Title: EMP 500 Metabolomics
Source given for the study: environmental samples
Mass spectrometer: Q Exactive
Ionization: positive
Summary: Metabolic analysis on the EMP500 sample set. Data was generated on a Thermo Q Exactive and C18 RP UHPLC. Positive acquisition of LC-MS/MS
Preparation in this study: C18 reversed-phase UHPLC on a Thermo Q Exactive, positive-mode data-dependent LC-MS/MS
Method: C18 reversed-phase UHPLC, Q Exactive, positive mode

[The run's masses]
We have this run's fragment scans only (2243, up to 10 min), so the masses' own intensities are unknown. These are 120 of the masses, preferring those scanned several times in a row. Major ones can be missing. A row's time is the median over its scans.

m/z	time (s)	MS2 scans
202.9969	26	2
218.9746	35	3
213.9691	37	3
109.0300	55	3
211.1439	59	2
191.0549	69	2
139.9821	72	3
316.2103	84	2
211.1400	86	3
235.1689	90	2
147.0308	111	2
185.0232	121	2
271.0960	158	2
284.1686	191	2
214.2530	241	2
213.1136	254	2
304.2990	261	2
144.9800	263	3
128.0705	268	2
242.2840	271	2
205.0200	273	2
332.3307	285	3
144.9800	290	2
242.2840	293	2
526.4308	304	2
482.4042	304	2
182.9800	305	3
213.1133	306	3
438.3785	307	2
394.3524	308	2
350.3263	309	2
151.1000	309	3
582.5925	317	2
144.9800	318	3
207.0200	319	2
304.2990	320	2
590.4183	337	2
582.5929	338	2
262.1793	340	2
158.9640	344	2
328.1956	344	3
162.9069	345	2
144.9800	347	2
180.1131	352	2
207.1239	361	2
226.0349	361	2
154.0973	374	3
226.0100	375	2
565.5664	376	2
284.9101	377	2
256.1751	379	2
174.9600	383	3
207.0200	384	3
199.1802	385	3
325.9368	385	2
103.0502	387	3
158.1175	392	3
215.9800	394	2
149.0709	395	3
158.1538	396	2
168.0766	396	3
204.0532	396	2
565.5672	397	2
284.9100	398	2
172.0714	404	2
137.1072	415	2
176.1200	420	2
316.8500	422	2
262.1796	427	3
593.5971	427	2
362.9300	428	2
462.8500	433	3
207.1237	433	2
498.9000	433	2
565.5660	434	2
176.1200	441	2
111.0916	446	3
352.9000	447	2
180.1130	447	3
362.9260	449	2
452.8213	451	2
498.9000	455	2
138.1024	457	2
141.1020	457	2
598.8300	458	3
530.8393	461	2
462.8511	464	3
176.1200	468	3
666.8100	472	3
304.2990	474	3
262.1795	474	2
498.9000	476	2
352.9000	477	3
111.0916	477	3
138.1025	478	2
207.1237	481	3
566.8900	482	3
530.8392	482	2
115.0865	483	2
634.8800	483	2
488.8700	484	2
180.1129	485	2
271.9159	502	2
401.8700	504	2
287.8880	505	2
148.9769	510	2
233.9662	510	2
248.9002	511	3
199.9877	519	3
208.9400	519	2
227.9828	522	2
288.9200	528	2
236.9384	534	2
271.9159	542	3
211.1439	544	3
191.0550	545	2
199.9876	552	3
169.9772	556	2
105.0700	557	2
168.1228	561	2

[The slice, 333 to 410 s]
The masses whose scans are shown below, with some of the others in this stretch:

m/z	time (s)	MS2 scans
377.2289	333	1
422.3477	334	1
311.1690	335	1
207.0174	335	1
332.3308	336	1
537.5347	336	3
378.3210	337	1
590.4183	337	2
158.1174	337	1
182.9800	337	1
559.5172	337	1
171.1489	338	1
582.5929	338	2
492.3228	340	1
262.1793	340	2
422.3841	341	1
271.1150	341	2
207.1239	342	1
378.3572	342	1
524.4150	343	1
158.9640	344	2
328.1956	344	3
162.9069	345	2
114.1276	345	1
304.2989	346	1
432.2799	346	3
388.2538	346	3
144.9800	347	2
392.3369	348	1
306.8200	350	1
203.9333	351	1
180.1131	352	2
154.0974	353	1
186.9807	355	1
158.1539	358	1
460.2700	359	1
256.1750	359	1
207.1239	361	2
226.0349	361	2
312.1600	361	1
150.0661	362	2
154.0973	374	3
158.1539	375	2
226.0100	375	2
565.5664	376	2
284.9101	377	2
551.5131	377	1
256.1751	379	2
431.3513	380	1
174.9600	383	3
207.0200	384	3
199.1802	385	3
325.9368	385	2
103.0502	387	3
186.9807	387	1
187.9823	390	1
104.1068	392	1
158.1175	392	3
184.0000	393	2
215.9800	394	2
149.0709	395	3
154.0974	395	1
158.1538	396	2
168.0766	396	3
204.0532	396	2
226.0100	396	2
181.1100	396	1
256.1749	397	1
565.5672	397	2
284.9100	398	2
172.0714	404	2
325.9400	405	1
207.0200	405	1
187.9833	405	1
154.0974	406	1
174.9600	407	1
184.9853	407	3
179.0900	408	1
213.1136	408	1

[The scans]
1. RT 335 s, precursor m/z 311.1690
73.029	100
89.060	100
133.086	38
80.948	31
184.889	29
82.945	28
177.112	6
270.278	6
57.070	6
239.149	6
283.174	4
Tentatively O=COCCOCCOCCOCCOCCOCCO (C13H26O8, [M+H]+).
Possible structures for C13H26O8 [M+H]+ (probability):
63% O=COCCOCCOCCOCCOCCOCCO
4% O=C(O)CCOCCOCCOCCOCCOCCO
33% none of these
Peak formulas, by exact mass:
57.070 C4H9+
73.029 C3H5O2+
89.060 C4H9O2+
133.086 C6H13O3+
177.112 C8H17O4+
239.149 C10H23O6+
283.174 C12H27O7+

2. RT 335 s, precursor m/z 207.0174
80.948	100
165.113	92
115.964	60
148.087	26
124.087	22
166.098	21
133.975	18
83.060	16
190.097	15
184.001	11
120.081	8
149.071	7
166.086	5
Fragments with one fitting formula: 83.060 C4H7N2+. No formula scored well. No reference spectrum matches.

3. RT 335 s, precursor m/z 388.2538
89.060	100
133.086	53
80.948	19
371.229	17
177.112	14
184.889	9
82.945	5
[M+NH4]+ of C16H34O9, probably Octaethylene glycol, OCCOCCOCCOCCOCCOCCOCCOCCO. Likely class: Organooxygen compounds.
Possible structures for C16H34O9 [M+NH4]+ (probability):
77% Octaethylene glycol, OCCOCCOCCOCCOCCOCCOCCOCCO
23% none of these
Peak formulas, by exact mass:
89.060 C4H9O2+ (*CCOCCO)
133.086 C6H13O3+ (*CCOCCOCCO)
177.112 C8H17O4+ (*CCOCCOCCOCCO)
371.229 C16H35O9+

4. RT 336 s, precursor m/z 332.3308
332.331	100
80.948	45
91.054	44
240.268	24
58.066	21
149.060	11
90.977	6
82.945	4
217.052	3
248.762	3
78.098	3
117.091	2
[M]+ of C23H42N: Benzyl-dimethyl-tetradecylammonium, CCCCCCCCCCCCCC[N+](C)(C)Cc1ccccc1, or an isomer much like it.
Peak formulas, by exact mass:
58.066 C3H8N+
91.054 C7H7+
240.268 C16H34N+
332.331 precursor

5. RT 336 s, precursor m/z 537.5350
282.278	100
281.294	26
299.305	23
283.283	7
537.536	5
Tentatively N-[2-(hexadecanoylamino)ethyl]hexadecanamide, CCCCCCCCCCCCCCCC(=O)NCCNC(=O)CCCCCCCCCCCCCCC or a related isomer (C34H68N2O2, [M+H]+).
Peak formulas, by exact mass:
281.294 C18H37N2+
282.278 C18H36NO+
299.305 C18H39N2O+
537.536 precursor

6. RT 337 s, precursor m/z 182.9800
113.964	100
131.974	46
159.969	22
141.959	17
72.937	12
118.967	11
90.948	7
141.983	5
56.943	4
Reads as inorganic or metal-containing ion.

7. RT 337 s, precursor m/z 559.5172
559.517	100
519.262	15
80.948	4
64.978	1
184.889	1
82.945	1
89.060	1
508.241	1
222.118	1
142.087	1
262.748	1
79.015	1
Composition C34H68N2NaO2+; not identified further. This ion alone may not settle the call.

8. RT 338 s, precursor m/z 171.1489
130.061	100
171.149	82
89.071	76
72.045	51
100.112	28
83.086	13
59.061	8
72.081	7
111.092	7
Likely formula C9H18N2O ([M+H]+, ion C9H19N2O+).
Possible structures for C9H18N2O [M+H]+ (probability):
21% 3-amino-N-cyclohexylpropanamide, NCCC(=O)NC1CCCCC1
5% 3-amino-N-(1-methylcyclopentyl)propanamide, CC1(NC(=O)CCN)CCCC1
3% 2-amino-N-cyclohexylpropanamide, CC(N)C(=O)NC1CCCCC1
3% 3-Cyclohexyl-1,1-dimethylurea, CN(C)C(=O)NC1CCCCC1
68% none of these
Peak formulas, by exact mass:
59.061 C2H7N2+
72.045 C3H6NO+
72.081 C4H10N+
83.086 C6H11+
89.071 C3H9N2O+
100.112 C6H14N+
111.092 C6H11N2+
171.149 precursor

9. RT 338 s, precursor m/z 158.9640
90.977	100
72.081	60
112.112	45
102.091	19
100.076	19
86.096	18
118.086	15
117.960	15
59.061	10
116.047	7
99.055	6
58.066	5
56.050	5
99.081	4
No formula scored well. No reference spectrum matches.

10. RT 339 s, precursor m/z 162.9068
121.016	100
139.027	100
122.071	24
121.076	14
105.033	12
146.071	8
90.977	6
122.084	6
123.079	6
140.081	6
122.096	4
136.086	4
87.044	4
No formula scored well. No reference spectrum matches.

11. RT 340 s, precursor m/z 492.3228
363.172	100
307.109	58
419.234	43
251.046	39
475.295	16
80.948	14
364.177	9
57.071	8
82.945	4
Tentatively bis(2,4-ditert-butylphenyl) hydrogen phosphate, CC(C)(C)c1ccc(OP(=O)(O)Oc2ccc(C(C)(C)C)cc2C(C)(C)C)c(C(C)(C)C)c1 (C28H43O4P, [M+NH4]+).
Possible structures for C28H43O4P [M+NH4]+ (probability):
64% bis(2,4-ditert-butylphenyl) hydrogen phosphate, CC(C)(C)c1ccc(OP(=O)(O)Oc2ccc(C(C)(C)C)cc2C(C)(C)C)c(C(C)(C)C)c1
4% bis(2,6-ditert-butylphenyl) hydrogen phosphate, CC(C)(C)c1cccc(C(C)(C)C)c1OP(=O)(O)Oc1c(C(C)(C)C)cccc1C(C)(C)C
3% bis(3,5-ditert-butylphenyl) hydrogen phosphate, CC(C)(C)c1cc(OP(=O)(O)Oc2cc(C(C)(C)C)cc(C(C)(C)C)c2)cc(C(C)(C)C)c1
29% none of these
Peak formulas, by exact mass:
57.071 C4H9+
251.046 C12H12O4P+
307.109 C16H20O4P+
363.172 C20H28O4P+
419.234 C24H36O4P+
475.295 C28H44O4P+

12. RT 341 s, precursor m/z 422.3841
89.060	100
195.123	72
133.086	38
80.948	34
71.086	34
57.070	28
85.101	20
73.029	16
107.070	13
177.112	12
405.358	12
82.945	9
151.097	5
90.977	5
Tentatively 2-[2-[2-(2-pentadecoxyethoxy)ethoxy]ethoxy]ethanol, CCCCCCCCCCCCCCCOCCOCCOCCOCCO or a related isomer (C23H48O5, [M+NH4]+).
Peak formulas, by exact mass:
57.070 C4H9+
71.086 C5H11+
73.029 C3H5O2+
85.101 C6H13+
107.070 C4H11O3+
151.097 C6H15O4+
195.123 C8H19O5+
405.358 C23H49O5+

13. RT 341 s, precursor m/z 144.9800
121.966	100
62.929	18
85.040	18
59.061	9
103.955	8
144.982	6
Reads as inorganic or metal-containing ion. This scan alone may not settle the call.

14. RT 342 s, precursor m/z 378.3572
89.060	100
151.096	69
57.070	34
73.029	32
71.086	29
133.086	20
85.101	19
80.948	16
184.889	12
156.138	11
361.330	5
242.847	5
Tentatively 2-[2-(2-pentadecoxyethoxy)ethoxy]ethanol, CCCCCCCCCCCCCCCOCCOCCOCCO or a related isomer (C21H44O4, [M+NH4]+).
Peak formulas, by exact mass:
57.070 C4H9+
71.086 C5H11+
73.029 C3H5O2+
85.101 C6H13+
151.096 C6H15O4+
156.138 C9H18NO+
361.330 C21H45O4+

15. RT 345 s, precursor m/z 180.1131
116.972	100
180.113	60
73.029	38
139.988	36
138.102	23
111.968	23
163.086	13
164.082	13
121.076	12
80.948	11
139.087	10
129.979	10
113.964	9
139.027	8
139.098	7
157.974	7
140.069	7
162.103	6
Likely formula C9H13N3O ([M+H]+, ion C9H14N3O+). Much of the strong signal is not assigned to this ion.

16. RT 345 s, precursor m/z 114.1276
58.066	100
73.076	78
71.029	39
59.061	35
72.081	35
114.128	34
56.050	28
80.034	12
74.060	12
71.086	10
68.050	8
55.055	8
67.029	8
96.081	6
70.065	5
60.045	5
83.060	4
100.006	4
Likely formula C7H15N ([M+H]+, ion C7H16N+).

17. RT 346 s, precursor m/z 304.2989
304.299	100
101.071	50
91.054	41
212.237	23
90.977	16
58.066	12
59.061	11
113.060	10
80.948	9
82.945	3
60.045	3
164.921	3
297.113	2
Composition C21H38N+; not identified further. This scan alone may not settle the call.

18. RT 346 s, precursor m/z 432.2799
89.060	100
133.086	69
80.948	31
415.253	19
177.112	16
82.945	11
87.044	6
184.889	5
[M+NH4]+ of C18H38O10, probably Nonaethylene glycol, OCCOCCOCCOCCOCCOCCOCCOCCOCCO.
Possible structures for C18H38O10 [M+NH4]+ (probability):
86% Nonaethylene glycol, OCCOCCOCCOCCOCCOCCOCCOCCOCCO
14% none of these
Peak formulas, by exact mass:
87.044 C4H7O2+
89.060 C4H9O2+ (*CCOCCO)
133.086 C6H13O3+ (*CCOCCOCCO)
177.112 C8H17O4+ (*CCOCCOCCOCCO)
415.253 C18H39O10+

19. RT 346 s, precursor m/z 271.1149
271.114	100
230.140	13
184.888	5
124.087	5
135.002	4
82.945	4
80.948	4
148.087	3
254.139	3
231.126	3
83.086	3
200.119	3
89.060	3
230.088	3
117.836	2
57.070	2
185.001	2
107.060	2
Reads as inorganic or metal-containing ion. This scan alone may not settle the call.

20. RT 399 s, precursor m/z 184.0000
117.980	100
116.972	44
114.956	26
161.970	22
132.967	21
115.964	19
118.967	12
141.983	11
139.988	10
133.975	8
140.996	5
Reads as inorganic or metal-containing ion.

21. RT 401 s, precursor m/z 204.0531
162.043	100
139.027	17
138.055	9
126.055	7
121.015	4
Likely calcium adduct ion: CaC4H12N4O3+.

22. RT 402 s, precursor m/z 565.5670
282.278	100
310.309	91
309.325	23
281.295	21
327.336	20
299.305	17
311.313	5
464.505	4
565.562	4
[M+H]+ of C36H72N2O2; probably N-[2-(hexadecanoylamino)ethyl]octadecanamide, CCCCCCCCCCCCCCCCCC(=O)NCCNC(=O)CCCCCCCCCCCCCCC or a near isomer.
Peak formulas, by exact mass:
281.295 C18H37N2+
282.278 C18H36NO+
299.305 C18H39N2O+
309.325 C20H41N2+
310.309 C20H40NO+
327.336 C20H43N2O+
565.562 precursor

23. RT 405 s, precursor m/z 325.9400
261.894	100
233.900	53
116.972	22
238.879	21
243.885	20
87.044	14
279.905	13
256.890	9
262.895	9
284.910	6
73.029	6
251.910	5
Reads as inorganic or metal-containing ion.

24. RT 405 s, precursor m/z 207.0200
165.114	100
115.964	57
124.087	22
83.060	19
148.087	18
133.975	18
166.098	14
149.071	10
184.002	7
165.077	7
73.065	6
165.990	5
No formula scored well. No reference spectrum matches.

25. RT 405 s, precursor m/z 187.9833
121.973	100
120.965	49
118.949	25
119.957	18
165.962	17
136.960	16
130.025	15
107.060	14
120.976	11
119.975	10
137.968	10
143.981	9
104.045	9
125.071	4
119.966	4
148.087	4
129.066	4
Reads as inorganic or metal-containing ion.

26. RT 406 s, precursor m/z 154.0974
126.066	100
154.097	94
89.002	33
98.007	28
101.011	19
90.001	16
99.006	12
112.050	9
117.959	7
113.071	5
Likely formula C7H11N3O ([M+H]+, ion C7H12N3O+).

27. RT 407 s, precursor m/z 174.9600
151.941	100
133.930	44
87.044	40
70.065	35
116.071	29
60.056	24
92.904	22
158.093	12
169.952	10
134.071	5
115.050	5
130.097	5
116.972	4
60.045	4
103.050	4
Reads as inorganic or metal-containing ion.

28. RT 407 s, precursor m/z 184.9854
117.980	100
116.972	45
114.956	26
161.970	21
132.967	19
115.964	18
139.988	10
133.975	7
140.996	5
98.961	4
Reads as inorganic or metal-containing ion.

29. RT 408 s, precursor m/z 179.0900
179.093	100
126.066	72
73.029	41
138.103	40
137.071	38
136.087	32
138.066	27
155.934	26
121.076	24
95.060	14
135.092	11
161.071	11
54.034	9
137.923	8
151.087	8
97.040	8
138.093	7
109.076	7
Fragments with one fitting formula: 126.066 C5H8N3O+, 109.076 C6H9N2+, 97.040 C4H5N2O+, 95.060 C5H7N2+, 73.029 C3H5O2+, 54.034 C3H4N+. No formula scored well. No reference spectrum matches.

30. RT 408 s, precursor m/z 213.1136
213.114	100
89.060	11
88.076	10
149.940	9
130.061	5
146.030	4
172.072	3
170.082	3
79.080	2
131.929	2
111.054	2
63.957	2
Reads as inorganic or metal-containing ion. This scan alone may not settle the call.

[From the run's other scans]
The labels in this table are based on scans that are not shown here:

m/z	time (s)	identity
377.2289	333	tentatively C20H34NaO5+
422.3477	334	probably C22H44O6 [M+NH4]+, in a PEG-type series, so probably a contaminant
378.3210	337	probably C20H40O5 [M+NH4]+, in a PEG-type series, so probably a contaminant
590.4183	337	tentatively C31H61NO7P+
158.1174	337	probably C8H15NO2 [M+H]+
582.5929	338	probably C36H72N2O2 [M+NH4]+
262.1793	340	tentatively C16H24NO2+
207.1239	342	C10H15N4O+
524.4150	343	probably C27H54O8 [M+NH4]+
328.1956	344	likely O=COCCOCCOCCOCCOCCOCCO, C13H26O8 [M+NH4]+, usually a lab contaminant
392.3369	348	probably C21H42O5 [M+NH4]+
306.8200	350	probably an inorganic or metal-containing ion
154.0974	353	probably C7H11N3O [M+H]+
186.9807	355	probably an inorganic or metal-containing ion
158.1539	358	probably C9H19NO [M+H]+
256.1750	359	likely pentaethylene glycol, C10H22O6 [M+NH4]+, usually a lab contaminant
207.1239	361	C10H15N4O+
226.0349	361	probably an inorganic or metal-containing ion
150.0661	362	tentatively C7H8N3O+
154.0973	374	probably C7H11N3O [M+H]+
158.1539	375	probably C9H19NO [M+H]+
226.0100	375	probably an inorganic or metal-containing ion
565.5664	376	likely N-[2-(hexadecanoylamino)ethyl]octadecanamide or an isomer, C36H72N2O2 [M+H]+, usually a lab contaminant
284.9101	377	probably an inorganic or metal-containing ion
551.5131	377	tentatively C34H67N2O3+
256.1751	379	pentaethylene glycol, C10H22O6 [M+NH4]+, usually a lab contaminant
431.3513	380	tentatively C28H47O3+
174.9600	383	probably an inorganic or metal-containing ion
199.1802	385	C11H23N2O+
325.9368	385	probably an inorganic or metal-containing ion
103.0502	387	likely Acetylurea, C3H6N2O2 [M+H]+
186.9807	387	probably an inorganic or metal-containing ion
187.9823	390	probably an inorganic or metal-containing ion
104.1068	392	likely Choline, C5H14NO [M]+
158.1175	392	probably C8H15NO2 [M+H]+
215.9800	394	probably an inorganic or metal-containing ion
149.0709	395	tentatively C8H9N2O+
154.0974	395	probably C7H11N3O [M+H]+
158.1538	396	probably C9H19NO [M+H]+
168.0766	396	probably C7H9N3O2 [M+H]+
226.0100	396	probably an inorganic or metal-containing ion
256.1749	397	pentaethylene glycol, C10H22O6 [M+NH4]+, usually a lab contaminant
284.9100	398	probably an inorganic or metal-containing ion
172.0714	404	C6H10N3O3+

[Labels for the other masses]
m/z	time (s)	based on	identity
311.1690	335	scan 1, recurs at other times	tentatively O=COCCOCCOCCOCCOCCOCCO, C13H26O8 [M+H]+, usually a lab contaminant (perhaps background, or a peak's tail)
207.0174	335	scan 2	not assigned
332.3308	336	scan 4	Benzyl-dimethyl-tetradecylammonium or an isomer, C23H42N [M]+, usually a lab contaminant
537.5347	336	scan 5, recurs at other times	tentatively N-[2-(hexadecanoylamino)ethyl]hexadecanamide or an isomer, C34H68N2O2 [M+H]+, usually a lab contaminant (perhaps background, or a peak's tail)
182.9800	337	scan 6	probably an inorganic or metal-containing ion
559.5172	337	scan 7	probably C34H68N2NaO2+
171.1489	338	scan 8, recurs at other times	probably C9H18N2O [M+H]+ (perhaps background, or a peak's tail)
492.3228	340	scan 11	tentatively bis(2,4-ditert-butylphenyl) hydrogen phosphate, C28H43O4P [M+NH4]+, usually a lab contaminant
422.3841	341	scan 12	tentatively 2-[2-[2-(2-pentadecoxyethoxy)ethoxy]ethoxy]ethanol or an isomer, C23H48O5 [M+NH4]+, usually a lab contaminant
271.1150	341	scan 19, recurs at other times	probably an inorganic or metal-containing ion (perhaps background, or a peak's tail)
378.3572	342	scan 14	tentatively 2-[2-(2-pentadecoxyethoxy)ethoxy]ethanol or an isomer, C21H44O4 [M+NH4]+, usually a lab contaminant
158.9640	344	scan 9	not assigned
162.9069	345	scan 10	not assigned
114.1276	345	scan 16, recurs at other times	probably C7H15N [M+H]+ (perhaps background, or a peak's tail)
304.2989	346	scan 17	probably C21H38N+
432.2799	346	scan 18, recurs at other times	likely Nonaethylene glycol, C18H38O10 [M+NH4]+, usually a lab contaminant (perhaps background, or a peak's tail)
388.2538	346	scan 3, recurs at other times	likely Octaethylene glycol, C16H34O9 [M+NH4]+, usually a lab contaminant (perhaps background, or a peak's tail)
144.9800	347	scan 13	probably an inorganic or metal-containing ion
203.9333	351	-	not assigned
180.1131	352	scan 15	probably C9H13N3O [M+H]+ (the spectrum may be mixed)
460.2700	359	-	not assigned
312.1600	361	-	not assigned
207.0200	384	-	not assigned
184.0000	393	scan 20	probably an inorganic or metal-containing ion
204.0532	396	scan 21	probably a calcium adduct ion
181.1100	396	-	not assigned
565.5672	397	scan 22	likely N-[2-(hexadecanoylamino)ethyl]octadecanamide or an isomer, C36H72N2O2 [M+H]+, usually a lab contaminant
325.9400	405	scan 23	probably an inorganic or metal-containing ion
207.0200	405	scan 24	not assigned
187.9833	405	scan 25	probably an inorganic or metal-containing ion
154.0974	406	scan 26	probably C7H11N3O [M+H]+
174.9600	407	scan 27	probably an inorganic or metal-containing ion
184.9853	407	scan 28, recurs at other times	probably an inorganic or metal-containing ion (perhaps background, or a peak's tail)
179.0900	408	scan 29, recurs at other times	not assigned (perhaps background, or a peak's tail)
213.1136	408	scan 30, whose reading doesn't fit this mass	not assigned